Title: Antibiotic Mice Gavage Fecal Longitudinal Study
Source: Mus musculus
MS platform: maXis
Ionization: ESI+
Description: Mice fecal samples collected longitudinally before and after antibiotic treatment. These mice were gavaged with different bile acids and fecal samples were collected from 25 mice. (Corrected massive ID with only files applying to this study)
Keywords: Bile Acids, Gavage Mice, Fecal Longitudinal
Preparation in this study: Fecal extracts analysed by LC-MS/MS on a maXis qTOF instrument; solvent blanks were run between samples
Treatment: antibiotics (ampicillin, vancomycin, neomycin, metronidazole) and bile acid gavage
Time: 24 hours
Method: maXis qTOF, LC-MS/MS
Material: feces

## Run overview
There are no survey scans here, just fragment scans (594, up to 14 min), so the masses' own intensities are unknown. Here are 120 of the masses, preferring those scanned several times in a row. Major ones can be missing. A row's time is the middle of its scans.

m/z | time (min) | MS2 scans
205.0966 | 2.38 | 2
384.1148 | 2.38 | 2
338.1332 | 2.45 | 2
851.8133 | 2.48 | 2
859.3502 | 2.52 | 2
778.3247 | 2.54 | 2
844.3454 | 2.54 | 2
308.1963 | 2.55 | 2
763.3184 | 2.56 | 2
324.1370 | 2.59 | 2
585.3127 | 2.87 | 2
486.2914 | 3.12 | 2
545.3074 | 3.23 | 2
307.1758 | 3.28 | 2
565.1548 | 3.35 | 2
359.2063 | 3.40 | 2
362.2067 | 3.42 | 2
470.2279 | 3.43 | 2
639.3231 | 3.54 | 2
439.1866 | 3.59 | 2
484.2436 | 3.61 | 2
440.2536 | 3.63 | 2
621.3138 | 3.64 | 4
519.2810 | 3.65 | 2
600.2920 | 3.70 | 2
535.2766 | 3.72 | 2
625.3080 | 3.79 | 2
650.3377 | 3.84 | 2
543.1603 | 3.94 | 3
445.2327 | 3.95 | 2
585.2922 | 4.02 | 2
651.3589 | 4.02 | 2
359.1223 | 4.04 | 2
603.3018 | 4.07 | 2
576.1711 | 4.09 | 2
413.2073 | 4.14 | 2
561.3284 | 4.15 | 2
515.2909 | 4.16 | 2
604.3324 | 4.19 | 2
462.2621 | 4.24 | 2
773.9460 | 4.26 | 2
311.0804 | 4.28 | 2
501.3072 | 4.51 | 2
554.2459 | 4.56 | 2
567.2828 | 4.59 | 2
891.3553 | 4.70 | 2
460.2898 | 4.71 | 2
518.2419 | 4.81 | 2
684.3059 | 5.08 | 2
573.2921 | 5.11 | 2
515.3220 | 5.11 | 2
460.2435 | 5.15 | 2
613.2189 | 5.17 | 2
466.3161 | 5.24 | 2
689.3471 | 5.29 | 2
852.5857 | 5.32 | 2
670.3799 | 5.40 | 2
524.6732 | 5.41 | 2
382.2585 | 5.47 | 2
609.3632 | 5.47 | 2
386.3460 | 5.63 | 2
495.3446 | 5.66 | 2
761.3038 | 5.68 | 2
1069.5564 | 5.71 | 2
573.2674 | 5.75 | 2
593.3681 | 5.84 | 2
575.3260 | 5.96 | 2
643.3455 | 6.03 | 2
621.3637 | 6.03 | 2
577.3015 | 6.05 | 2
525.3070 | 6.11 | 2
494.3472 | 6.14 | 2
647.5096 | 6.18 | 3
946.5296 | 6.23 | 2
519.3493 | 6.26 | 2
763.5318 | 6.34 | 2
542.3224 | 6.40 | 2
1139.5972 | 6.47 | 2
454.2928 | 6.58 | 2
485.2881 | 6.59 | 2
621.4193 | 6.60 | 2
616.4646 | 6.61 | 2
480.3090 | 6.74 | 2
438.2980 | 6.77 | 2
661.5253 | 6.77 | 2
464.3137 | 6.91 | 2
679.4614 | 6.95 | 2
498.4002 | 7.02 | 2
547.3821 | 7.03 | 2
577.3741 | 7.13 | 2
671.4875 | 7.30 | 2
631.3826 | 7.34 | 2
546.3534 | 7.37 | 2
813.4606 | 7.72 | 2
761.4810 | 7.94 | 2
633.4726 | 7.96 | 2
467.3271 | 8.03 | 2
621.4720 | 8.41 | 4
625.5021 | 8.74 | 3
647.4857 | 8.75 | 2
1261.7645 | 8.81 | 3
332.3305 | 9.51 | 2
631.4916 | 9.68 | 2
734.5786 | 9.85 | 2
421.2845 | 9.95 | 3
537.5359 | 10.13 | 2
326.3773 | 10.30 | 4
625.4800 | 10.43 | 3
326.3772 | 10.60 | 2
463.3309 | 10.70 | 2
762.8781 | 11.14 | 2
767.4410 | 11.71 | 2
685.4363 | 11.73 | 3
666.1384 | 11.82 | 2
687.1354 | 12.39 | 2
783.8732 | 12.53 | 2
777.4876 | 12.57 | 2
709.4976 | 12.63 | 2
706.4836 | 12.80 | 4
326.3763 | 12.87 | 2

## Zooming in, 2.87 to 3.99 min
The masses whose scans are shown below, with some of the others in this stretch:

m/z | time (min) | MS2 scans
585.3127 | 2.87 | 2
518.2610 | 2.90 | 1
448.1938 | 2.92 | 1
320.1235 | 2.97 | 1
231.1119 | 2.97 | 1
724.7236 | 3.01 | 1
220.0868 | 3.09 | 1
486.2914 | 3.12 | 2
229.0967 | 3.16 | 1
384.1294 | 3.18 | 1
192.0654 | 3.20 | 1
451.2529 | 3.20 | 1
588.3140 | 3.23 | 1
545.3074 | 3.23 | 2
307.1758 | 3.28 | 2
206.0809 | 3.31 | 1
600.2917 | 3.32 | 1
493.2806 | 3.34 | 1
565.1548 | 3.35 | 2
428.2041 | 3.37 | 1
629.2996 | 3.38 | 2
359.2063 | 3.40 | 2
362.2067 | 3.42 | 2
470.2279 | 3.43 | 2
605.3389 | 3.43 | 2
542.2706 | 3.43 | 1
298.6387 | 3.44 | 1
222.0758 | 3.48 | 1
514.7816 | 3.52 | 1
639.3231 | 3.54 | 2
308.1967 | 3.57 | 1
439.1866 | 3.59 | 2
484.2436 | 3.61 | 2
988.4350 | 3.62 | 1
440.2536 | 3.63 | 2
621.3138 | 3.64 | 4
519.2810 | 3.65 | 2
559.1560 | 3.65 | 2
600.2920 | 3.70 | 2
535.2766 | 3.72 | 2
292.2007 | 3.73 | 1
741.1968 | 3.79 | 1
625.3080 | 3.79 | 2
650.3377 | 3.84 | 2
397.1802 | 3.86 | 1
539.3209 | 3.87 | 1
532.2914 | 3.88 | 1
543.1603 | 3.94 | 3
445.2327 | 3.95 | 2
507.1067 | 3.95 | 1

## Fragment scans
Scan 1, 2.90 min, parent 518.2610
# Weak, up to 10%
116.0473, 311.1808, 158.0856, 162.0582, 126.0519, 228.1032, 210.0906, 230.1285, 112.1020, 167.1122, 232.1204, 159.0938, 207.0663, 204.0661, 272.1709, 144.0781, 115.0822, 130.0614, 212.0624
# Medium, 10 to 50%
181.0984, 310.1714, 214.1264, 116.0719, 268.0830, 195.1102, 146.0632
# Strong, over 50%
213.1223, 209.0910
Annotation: Unknown.

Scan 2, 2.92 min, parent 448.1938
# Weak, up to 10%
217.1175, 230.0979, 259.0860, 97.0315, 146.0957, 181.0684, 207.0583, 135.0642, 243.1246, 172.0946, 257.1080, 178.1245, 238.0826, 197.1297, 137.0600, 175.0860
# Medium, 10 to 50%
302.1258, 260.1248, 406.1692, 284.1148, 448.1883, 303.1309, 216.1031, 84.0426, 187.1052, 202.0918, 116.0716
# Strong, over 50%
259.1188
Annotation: Tentatively NC1=NC2NCC(CNc3ccc(C(=O)NC(CCC(=O)O)C(=O)O)cc3)NC2C(=O)N1 (C19H25N7O6, [M+H]+). A better scan would help confirm this. (p = 0.55).
Structure candidates for C19H25N7O6 [M+H]+, most likely first: NC1=NC2NCC(CNc3ccc(C(=O)NC(CCC(=O)O)C(=O)O)cc3)NC2C(=O)N1: 0.55; none of these: 0.45
Fragment ions: 116.0716 = C5H10NO2+; 137.0600 = C8H9O2+; 146.0957 = C10H12N+; 175.0860 = C10H11N2O+; 216.1031 = C13H14NO2+; 217.1175 = C9H17N2O4+; 243.1246 = C13H15N4O+; 284.1148 = C14H14N5O2+; 302.1258 = C14H16N5O3+

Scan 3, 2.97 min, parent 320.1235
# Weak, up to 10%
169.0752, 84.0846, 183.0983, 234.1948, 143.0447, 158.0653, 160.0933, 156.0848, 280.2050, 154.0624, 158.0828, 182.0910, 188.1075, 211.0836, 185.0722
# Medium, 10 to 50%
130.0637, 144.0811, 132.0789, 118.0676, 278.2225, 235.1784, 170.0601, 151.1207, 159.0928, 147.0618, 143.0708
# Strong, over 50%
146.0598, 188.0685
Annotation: Ion C15H18N3O5+, likely [M+H]+ of C15H17N3O5; structure open. (p = 0.89).
Fragment ions: 143.0447 = C5H7N2O3+; 143.0708 = C7H11O3+; 144.0811 = C10H10N+; 146.0598 = C9H8NO+; 169.0752 = C11H9N2+; 170.0601 = C11H8NO+; 188.1075 = C12H14NO+

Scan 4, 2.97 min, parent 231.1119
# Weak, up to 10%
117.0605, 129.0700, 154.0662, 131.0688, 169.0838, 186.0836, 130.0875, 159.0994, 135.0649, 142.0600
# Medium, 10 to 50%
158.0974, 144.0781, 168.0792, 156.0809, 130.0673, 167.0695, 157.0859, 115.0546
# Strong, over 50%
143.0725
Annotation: Tentatively Tetrahydroharman-3-carboxylic acid, CC1NC(C(=O)O)Cc2c1[nH]c1ccccc21 or a related isomer (C13H14N2O2, [M+H]+). (p = 0.62). Class: Harmala alkaloids. A better scan would help confirm this.
Structure candidates for C13H14N2O2 [M+H]+, most likely first: Tetrahydroharman-3-carboxylic acid, CC1NC(C(=O)O)Cc2c1[nH]c1ccccc21: 0.44; CC1c2c([nH]c3ccccc23)CNC1C(=O)O: 0.05; CC1NCC(C(=O)O)c2c1[nH]c1ccccc21: 0.04; none of these: 0.47
Fragment ions: 115.0546 = C9H7+; 129.0700 = C10H9+; 143.0725 = C10H9N+•; 154.0662 = C11H8N+ loss of C2H7NO2; 156.0809 = C11H10N+ loss of C2H5NO2; 158.0974 = C11H12N+ loss of C2H3NO2

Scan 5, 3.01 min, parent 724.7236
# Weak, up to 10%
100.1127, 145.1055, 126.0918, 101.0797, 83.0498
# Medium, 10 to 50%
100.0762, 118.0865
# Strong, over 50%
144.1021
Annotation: Fragments with one fitting formula: 144.1021 C7H14NO2+, 126.0918 C7H12NO+, 118.0865 C5H12NO2+, 100.1127 C6H14N+, 100.0762 C5H10NO+.

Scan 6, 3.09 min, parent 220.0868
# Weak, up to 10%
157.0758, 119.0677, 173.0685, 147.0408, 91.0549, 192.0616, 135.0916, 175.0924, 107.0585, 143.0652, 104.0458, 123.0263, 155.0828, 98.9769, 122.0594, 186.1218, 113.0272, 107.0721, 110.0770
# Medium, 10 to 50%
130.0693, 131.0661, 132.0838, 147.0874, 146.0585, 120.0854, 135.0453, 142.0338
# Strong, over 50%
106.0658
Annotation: Fragments with one fitting formula: 91.0549 C7H7+.

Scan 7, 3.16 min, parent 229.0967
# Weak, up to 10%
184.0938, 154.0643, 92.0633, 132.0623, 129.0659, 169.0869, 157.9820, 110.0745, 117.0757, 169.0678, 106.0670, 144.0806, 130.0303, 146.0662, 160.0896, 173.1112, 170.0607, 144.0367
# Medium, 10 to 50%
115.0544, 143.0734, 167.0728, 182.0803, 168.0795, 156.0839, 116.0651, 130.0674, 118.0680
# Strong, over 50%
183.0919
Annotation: Ion C13H13N2O2+, likely [M+H]+ of C13H12N2O2; structure open. A better scan would help confirm this. (p = 0.84).
Structure candidates for C13H12N2O2 [M+H]+, most likely first: CC1=NC(C(=O)O)Cc2c1[nH]c1ccccc21: 0.32; CC1=NCC(C(=O)O)c2c1[nH]c1ccccc21: 0.04; none of these: 0.64
Fragment ions: 115.0544 = C9H7+; 129.0659 = C5H9N2O2+; 143.0734 = C10H9N+•; 144.0806 = C10H10N+ loss of C3H3NO2; 154.0643 = C11H8N+ loss of C2H5NO2; 167.0728 = C12H9N+•; 170.0607 = C11H8NO+ loss of C2H5NO; 183.0919 = C12H11N2+ loss of CH2O2

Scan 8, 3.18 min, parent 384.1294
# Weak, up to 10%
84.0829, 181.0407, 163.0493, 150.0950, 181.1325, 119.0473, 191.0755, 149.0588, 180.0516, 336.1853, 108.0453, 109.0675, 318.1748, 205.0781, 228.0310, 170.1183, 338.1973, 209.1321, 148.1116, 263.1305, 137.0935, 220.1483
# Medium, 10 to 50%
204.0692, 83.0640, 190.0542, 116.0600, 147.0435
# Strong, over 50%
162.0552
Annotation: Best ion formula, uncertain: C17H22NO9+. A better scan would help confirm this. (p = 0.72).
Fragment ions: 108.0453 = C6H6NO+; 147.0435 = C9H7O2+; 148.1116 = C10H14N+; 162.0552 = C9H8NO2+; 170.1183 = C9H16NO2+; 209.1321 = C16H17+

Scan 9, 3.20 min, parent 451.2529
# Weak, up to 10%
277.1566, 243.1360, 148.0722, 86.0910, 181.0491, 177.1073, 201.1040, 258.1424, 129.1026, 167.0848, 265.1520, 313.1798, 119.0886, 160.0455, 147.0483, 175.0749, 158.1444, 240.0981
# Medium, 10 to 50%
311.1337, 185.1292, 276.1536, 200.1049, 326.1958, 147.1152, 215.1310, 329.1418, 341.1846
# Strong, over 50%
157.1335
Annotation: Fragments with one fitting formula: 129.1026 C6H13N2O+.

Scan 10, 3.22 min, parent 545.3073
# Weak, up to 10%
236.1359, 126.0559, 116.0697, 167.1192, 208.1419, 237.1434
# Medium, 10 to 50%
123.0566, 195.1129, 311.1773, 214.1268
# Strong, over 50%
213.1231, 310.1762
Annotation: Ion C27H41N6O6+, likely [M+H]+ of C27H40N6O6; structure open. (p = 0.76).
Fragment ions: 126.0559 = C6H8NO2+; 195.1129 = C10H15N2O2+; 213.1231 = C10H17N2O3+; 236.1359 = C7H18N5O4+; 310.1762 = C15H24N3O4+

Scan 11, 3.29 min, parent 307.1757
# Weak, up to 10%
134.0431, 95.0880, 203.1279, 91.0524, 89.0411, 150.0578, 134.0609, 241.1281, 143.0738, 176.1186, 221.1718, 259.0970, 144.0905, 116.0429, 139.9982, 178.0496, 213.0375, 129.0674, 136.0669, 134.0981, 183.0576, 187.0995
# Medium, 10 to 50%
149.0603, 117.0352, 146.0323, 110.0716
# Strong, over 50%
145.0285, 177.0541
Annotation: [M+H]+ of C15H22N4O3; probably Feruloyl agmatine, COc1cc(C=CC(=O)NCCCCNC(=N)N)ccc1O or a near isomer. (p = 0.76).
Structure candidates for C15H22N4O3 [M+H]+, most likely first: Feruloyl agmatine, COc1cc(C=CC(=O)NCCCCNC(=N)N)ccc1O: 0.49; none of these: 0.51
Fragment ions: 110.0716 = C5H8N3+; 134.0609 = C8H8NO+; 145.0285 = C9H5O2+; 149.0603 = C9H9O2+; 176.1186 = C10H14N3+; 177.0541 = C10H9O3+; 178.0496 = C9H8NO3+

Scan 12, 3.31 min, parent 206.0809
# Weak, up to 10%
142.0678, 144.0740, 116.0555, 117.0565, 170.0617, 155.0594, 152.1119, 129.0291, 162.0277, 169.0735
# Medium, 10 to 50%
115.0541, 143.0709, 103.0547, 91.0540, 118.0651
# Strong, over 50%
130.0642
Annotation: Likely Indolelactic acid, O=C(O)C(O)Cc1c[nH]c2ccccc12 (C11H11NO3, [M+H]+). A better scan would help confirm this. (p = 0.84).
Structure candidates for C11H11NO3 [M+H]+, most likely first: Indolelactic acid, O=C(O)C(O)Cc1c[nH]c2ccccc12: 0.84; none of these: 0.16
Fragment ions: 91.0540 = C7H7+; 103.0547 = C8H7+; 115.0541 = C9H7+ loss of C2H5NO3; 118.0651 = C8H8N+ (*c1c[nH]c2ccccc12); 130.0642 = C9H8N+ indolylmethyl (quinolinium)

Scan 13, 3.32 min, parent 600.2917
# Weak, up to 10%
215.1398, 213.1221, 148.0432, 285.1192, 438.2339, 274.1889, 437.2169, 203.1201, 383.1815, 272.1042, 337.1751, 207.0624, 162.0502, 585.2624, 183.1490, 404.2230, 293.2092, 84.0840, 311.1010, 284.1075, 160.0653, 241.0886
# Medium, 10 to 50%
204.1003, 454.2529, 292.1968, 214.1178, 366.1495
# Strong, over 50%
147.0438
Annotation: Best ion formula, uncertain: C31H42N3O9+. (p = 0.79).
Fragment ions: 147.0438 = C9H7O2+; 162.0502 = C4H8N3O4+; 183.1490 = C10H19N2O+; 214.1178 = C9H16N3O3+; 215.1398 = C10H19N2O3+; 285.1192 = C10H21O9+; 337.1751 = C17H25N2O5+; 366.1495 = C13H24N3O9+; 383.1815 = C18H27N2O7+; 404.2230 = C26H30NO3+; 437.2169 = C23H33O8+; 454.2529 = C22H36N3O7+

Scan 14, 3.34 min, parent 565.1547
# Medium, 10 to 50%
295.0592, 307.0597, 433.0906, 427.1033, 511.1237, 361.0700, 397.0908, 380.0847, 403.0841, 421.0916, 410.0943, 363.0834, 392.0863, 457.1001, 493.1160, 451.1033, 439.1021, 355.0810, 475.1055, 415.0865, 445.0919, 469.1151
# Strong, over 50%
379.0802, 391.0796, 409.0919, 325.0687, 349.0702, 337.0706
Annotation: Composition C26H29O14+; not identified further.

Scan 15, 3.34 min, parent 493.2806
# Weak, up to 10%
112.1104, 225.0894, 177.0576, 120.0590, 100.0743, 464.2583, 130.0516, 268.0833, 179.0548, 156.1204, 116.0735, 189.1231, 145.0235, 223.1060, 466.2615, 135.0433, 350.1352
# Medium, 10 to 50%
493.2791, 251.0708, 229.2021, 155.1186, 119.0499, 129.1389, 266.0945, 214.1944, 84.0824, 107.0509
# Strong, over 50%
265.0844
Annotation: Tentatively O=C1C2c3cc(ccc3OC2c2ccc(O)cc2)C2CC(O)=NCCCN1CCCCNCCCN2 or a related isomer (C28H36N4O4, [M+H]+). A better scan would help confirm this. (p = 0.51).
Structure candidates for C28H36N4O4 [M+H]+, most likely first: O=C1C2c3cc(ccc3OC2c2ccc(O)cc2)C2CC(O)=NCCCN1CCCCNCCCN2: 0.30; O=C1CC2NCCCCNCCCN(CCCN1)C(=O)C1c3cc2ccc3OC1c1ccc(O)cc1: 0.07; O=C1CC2NCCCNCCCCN(CCCN1)C(=O)C=Cc1ccc(O)c(c1)Oc1ccc2cc1: 0.06; O=C1CC2NCCCNCCCCN(CCCN1)C(=O)C1c3c(cccc32)OC1c1ccc(O)cc1: 0.05; none of these: 0.52
Fragment ions: 119.0499 = C8H7O+; 129.1389 = C7H17N2+; 135.0433 = C8H7O2+; 145.0235 = C4H5N2O4+; 155.1186 = C8H15N2O+; 189.1231 = C8H17N2O3+; 229.2021 = C11H25N4O+; 251.0708 = C16H11O3+; 265.0844 = C15H11N3O2+•; 266.0945 = C17H14O3+•; 493.2791 = C28H37N4O4+ precursor

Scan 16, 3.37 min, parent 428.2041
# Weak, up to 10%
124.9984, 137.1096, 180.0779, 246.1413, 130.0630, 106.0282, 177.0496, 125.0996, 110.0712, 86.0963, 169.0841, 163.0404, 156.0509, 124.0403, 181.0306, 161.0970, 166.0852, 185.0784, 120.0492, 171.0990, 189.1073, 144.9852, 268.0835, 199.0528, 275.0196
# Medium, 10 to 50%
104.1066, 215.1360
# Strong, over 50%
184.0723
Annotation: Likely the lipid LPC 9:1;O2 (C17H34NO9P, [M+H]+). A better scan would help confirm this. (p = 0.72).
Fragment ions: 86.0963 = C5H12N+; 104.1066 = C5H14NO+; 106.0282 = C6H4NO+; 124.0403 = C6H6NO2+; 156.0509 = C3H10NO6+; 161.0970 = C11H13O+; 180.0779 = C6H15NO3P+; 199.0528 = C9H12O3P+

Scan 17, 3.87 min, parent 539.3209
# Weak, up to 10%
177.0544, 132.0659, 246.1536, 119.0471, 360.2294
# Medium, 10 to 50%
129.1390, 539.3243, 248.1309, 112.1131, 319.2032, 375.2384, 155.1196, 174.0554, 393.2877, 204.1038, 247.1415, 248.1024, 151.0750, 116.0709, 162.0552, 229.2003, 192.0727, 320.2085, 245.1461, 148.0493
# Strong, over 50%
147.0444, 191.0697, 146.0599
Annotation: Ion C30H43N4O5+, likely [M+H]+ of C30H42N4O5; structure open. A better scan would help confirm this. (p = 0.88).
Structure candidates for C30H42N4O5 [M+H]+, most likely first: COc1ccc(C=CC(=O)N2CCCCNCCCNC(c3ccc(O)cc3)CC(=O)NCCC2)cc1OC (in silico): 0.11; none of these: 0.89
Fragment ions: 112.1131 = C7H14N+; 116.0709 = C5H10NO2+; 129.1390 = C7H17N2+; 132.0659 = C5H10NO3+; 146.0599 = C9H8NO+; 147.0444 = C9H7O2+; 151.0750 = C9H11O2+; 162.0552 = C9H8NO2+; 174.0554 = C10H8NO2+; 177.0544 = C10H9O3+; 191.0697 = C11H11O3+; 248.1024 = C12H14N3O3+; 248.1309 = C17H16N2+•; 319.2032 = C18H27N2O3+; 360.2294 = C20H30N3O3+; 375.2384 = C20H31N4O3+; 539.3243 = C30H43N4O5+ precursor

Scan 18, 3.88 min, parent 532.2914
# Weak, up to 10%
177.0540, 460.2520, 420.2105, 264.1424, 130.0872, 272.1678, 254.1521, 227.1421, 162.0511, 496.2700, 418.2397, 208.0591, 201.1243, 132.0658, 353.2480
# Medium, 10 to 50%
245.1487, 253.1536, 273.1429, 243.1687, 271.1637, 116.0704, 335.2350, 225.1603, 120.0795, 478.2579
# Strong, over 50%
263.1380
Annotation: Best ion formula, uncertain: C26H46NO8S+. A better scan would help confirm this.

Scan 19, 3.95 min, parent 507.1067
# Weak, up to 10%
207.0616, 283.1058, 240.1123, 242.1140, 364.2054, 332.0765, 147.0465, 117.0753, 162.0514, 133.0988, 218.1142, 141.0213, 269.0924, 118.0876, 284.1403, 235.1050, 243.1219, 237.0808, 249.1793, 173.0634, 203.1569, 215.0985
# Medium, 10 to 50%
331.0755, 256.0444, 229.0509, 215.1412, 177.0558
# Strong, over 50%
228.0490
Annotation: Mass differences fit C6H8O6 to 331.0755.

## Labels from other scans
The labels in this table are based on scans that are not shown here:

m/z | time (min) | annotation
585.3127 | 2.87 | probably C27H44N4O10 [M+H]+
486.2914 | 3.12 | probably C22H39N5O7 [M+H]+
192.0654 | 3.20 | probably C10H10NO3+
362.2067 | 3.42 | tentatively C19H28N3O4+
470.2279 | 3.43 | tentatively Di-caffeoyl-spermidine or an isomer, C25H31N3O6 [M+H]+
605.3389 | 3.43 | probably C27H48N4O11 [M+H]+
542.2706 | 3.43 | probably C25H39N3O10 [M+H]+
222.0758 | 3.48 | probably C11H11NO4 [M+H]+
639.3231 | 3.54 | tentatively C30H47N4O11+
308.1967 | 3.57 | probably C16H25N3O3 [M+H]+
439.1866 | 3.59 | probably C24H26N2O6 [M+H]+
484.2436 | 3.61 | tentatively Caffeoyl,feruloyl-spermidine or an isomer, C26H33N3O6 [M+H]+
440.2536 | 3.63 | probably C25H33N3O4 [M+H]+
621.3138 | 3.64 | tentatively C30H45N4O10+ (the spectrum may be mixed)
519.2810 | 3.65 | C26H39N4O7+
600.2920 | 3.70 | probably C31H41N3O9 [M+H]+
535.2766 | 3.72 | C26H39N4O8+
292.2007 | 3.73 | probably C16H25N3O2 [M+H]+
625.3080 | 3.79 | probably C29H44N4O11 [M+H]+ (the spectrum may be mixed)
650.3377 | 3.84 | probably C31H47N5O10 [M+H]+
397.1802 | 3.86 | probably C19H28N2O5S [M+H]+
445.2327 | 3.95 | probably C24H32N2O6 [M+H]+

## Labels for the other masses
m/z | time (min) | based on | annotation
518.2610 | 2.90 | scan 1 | unassigned
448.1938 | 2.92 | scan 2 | tentatively NC1=NC2NCC(CNc3ccc(C(=O)NC(CCC(=O)O)C(=O)O)cc3)NC2C(=O)N1, C19H25N7O6 [M+H]+
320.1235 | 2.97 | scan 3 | probably C15H17N3O5 [M+H]+
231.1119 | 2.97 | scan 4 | tentatively Tetrahydroharman-3-carboxylic acid or an isomer, C13H14N2O2 [M+H]+
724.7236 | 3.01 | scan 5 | unassigned
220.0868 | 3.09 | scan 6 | unassigned
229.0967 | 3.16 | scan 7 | probably C13H12N2O2 [M+H]+
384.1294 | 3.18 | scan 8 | tentatively C17H22NO9+
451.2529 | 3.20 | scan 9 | unassigned
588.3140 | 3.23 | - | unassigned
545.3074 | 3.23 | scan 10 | probably C27H40N6O6 [M+H]+
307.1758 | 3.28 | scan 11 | likely Feruloyl agmatine or an isomer, C15H22N4O3 [M+H]+
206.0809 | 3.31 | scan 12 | likely Indolelactic acid, C11H11NO3 [M+H]+
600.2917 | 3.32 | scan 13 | tentatively C31H42N3O9+
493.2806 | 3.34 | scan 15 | tentatively O=C1C2c3cc(ccc3OC2c2ccc(O)cc2)C2CC(O)=NCCCN1CCCCNCCCN2 or an isomer, C28H36N4O4 [M+H]+
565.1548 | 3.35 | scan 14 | probably C26H29O14+
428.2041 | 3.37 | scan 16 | likely LPC 9:1;O2, C17H34NO9P [M+H]+
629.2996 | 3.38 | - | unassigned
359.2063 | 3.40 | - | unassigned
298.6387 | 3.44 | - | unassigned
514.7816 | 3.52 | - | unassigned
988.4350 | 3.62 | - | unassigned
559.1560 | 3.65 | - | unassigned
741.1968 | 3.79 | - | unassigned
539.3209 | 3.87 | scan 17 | probably C30H42N4O5 [M+H]+
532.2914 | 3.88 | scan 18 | tentatively C26H46NO8S+
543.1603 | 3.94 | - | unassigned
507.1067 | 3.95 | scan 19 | unassigned